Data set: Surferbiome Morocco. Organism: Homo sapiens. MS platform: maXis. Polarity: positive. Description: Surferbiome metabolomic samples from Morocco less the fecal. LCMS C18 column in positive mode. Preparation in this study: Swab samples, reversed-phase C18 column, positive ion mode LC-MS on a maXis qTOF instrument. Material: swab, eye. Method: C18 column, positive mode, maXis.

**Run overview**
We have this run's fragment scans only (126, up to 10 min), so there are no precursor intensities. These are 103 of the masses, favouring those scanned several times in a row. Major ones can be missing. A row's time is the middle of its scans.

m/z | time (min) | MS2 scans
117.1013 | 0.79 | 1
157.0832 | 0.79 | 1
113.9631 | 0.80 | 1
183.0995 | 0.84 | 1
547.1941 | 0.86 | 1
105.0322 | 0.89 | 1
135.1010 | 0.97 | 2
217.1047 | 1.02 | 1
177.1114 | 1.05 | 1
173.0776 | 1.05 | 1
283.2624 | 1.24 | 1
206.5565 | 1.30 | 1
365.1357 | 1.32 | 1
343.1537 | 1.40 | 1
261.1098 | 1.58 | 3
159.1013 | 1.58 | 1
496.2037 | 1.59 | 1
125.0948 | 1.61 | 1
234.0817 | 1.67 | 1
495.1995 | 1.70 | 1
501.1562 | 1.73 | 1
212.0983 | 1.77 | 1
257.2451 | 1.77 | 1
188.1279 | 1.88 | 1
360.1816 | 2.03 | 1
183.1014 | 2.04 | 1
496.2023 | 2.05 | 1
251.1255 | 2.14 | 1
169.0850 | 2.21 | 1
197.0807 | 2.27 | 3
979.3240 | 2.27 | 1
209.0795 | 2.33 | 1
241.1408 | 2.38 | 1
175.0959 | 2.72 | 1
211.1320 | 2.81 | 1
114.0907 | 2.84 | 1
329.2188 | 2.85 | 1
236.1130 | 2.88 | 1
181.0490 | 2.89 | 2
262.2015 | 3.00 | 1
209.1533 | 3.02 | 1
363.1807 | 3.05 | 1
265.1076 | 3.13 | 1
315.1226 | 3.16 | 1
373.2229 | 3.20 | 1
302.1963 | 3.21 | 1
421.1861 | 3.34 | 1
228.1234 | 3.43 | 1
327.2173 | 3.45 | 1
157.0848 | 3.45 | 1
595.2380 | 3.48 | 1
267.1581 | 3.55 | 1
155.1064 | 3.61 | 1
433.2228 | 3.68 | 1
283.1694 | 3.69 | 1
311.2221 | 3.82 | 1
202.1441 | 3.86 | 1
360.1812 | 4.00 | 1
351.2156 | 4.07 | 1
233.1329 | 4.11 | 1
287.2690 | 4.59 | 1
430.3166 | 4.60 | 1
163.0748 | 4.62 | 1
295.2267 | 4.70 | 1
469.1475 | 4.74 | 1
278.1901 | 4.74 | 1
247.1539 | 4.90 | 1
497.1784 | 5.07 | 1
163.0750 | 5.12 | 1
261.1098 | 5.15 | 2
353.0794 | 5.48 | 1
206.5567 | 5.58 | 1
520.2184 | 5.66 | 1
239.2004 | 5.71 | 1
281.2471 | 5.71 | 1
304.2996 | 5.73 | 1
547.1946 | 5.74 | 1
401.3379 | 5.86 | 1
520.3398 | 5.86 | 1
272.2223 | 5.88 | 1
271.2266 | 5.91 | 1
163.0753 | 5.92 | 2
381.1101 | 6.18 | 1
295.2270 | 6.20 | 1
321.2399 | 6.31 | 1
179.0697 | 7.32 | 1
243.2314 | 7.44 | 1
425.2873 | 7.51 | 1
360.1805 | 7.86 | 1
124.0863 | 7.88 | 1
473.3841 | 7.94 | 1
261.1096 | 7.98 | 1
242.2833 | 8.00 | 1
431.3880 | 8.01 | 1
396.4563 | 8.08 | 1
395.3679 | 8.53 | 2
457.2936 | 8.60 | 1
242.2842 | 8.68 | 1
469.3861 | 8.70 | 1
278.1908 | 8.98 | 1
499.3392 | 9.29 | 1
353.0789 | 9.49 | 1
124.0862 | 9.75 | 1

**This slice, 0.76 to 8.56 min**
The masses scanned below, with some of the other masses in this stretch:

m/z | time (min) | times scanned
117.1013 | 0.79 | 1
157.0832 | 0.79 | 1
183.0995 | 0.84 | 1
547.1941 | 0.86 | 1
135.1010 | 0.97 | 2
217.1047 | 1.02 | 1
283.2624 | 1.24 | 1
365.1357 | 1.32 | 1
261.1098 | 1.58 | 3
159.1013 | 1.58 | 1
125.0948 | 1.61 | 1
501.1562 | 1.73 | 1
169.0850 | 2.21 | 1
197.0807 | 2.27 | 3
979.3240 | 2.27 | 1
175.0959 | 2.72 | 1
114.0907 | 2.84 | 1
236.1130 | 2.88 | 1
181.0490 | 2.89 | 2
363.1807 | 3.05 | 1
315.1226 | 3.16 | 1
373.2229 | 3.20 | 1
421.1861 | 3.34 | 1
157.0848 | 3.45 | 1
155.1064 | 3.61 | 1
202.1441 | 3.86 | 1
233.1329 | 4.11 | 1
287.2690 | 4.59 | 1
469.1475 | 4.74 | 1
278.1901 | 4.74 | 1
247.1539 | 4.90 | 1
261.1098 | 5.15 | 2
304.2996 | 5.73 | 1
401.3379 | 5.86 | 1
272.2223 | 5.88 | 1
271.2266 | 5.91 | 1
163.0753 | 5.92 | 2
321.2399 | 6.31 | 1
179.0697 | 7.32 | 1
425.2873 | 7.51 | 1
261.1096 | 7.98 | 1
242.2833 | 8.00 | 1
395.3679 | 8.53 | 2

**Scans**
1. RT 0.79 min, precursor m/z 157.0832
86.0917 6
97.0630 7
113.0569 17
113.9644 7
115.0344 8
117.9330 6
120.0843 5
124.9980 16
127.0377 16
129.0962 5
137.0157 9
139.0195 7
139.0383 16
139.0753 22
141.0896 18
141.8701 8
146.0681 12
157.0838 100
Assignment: Best ion formula, uncertain: C6H14NaO3+. This ion alone may not settle the call.

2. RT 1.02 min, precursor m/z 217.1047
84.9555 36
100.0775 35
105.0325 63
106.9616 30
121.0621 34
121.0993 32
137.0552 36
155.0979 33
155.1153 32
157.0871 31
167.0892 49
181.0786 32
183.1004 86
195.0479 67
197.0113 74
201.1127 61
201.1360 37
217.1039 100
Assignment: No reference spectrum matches. No confident formula.

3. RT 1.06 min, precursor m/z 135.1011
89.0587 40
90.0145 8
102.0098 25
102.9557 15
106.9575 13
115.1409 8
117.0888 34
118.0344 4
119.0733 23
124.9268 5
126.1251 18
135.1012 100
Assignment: The ion is C6H15O3+. This scan alone may not settle the call.

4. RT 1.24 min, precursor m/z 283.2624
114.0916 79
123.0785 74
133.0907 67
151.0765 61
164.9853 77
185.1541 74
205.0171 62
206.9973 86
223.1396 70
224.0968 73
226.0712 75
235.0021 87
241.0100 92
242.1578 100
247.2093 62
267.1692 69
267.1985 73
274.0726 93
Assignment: Best ion formula, uncertain: C18H35O2+. This scan alone may not settle the call. Much of the strong signal is not assigned to this ion.

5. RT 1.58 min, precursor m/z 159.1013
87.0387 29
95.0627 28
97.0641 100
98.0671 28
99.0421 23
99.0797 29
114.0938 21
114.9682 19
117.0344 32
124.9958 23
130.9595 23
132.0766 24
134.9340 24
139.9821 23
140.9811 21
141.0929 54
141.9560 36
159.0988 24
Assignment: Best ion formula, uncertain: C8H15O3+. This scan alone may not settle the call. Much of the strong signal is not assigned to this ion.

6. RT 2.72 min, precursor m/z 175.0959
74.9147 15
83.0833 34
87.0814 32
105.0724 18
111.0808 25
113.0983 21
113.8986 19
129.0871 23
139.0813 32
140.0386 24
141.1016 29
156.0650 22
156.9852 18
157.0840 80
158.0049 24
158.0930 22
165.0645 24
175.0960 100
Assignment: Best ion formula, uncertain: C8H15O4+. This scan alone may not settle the call.

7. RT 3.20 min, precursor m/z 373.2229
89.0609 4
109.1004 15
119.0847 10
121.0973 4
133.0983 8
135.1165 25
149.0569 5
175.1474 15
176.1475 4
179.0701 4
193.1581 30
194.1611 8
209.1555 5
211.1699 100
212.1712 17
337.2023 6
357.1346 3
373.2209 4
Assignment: Likely formula C19H32O7 ([M+H]+, ion C19H33O7+). This scan alone may not settle the call.

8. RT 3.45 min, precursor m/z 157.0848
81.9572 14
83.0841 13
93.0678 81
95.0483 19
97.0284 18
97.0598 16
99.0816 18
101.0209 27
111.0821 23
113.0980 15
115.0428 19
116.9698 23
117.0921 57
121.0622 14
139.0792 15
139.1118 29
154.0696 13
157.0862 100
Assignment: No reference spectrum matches. No confident formula. Mass differences fit C4H8 to 101.0209, CH2O2 + H2O to 93.0678, C2H2O3 to 83.0841.

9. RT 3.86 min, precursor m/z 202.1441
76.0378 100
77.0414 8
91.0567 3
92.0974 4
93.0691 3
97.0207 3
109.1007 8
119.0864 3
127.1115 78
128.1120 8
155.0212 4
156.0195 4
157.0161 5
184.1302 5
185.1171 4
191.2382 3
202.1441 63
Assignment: The ion is C10H20NO3+. This scan alone may not settle the call.

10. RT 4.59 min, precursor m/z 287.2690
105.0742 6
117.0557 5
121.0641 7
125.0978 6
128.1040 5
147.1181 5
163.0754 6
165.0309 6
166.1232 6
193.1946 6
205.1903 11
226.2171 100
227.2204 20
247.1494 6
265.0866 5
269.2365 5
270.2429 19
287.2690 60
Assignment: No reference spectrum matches. Candidate ion formulas, none certain: C16H35N2O2+ 0.38. Mass differences fit NH3 to 270.2429.

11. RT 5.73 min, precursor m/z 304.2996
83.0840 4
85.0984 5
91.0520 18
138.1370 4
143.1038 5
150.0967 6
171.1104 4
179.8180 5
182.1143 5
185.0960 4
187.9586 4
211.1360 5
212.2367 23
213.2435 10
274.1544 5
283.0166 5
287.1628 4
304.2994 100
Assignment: The ion is C21H38N+. This scan alone may not settle the call.

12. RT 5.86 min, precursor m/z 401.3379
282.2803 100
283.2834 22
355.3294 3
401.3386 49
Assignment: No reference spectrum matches. Candidate ion formulas, none certain: C22H45N2O4+ 0.49.

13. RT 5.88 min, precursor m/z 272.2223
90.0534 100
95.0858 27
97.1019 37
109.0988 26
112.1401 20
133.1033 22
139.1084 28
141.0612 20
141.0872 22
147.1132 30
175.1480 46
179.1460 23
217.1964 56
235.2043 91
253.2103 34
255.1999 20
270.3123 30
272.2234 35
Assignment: The ion is C15H30NO3+. This scan alone may not settle the call. Much of the strong signal is not assigned to this ion.

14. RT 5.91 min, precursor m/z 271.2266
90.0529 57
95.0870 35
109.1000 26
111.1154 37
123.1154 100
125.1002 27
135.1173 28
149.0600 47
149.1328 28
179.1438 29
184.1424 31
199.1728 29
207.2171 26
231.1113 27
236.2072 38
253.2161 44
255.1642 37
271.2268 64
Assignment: Best ion formula, uncertain: C16H31O3+. This scan alone may not settle the call.

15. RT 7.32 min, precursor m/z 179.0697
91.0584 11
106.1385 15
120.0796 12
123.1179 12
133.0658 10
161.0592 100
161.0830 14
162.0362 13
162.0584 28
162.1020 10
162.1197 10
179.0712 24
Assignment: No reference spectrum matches. No confident formula. Mass differences fit H2O to 161.0592.

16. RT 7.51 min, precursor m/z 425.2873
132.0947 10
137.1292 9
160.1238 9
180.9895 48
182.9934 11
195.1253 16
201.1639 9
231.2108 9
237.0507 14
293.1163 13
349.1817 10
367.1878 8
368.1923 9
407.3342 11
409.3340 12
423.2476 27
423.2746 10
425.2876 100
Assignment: Best ion formula, uncertain: C22H42NaO6+. This ion alone may not settle the call.

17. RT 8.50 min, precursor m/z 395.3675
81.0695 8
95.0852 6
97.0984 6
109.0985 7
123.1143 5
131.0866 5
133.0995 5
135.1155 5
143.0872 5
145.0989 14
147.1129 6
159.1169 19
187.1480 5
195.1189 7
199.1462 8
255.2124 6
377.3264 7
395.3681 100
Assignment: Best ion formula, uncertain: C29H47+. This scan alone may not settle the call.

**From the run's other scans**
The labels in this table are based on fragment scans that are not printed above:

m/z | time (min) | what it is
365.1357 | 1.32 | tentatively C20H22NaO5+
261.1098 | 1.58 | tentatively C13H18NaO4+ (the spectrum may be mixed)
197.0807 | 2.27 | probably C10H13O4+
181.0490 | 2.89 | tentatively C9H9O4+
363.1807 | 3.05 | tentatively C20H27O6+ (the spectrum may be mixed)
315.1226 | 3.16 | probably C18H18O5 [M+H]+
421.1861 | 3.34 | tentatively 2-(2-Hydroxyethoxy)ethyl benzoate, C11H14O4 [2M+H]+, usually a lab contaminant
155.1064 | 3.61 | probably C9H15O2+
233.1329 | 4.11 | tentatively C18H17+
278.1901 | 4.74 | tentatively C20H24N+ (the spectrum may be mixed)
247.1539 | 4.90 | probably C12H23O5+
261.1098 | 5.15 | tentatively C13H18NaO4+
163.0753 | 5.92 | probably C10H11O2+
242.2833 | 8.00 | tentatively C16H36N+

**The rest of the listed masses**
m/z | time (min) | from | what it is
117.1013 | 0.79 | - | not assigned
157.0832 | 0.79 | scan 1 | tentatively C6H14NaO3+
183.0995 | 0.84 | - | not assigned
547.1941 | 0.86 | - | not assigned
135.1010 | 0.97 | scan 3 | probably C6H15O3+
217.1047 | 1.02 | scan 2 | not assigned
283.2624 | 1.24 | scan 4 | tentatively C18H35O2+ (the spectrum may be mixed)
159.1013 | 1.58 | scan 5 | tentatively C8H15O3+ (the spectrum may be mixed)
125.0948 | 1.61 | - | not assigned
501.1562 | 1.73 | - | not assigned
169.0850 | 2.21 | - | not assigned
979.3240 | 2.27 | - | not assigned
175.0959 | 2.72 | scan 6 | tentatively C8H15O4+
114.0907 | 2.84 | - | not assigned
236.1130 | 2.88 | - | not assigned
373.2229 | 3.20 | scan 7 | probably C19H32O7 [M+H]+
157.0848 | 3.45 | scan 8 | not assigned
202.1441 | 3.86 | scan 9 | probably C10H20NO3+
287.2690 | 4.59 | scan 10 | not assigned
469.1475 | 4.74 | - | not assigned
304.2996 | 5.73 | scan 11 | probably C21H38N+
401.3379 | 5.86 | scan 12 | not assigned
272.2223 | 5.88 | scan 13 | probably C15H30NO3+ (the spectrum may be mixed)
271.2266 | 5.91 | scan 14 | tentatively C16H31O3+
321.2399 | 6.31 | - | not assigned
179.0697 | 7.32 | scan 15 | not assigned
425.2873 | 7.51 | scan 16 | tentatively C22H42NaO6+
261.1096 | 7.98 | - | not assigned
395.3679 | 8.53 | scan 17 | tentatively C29H47+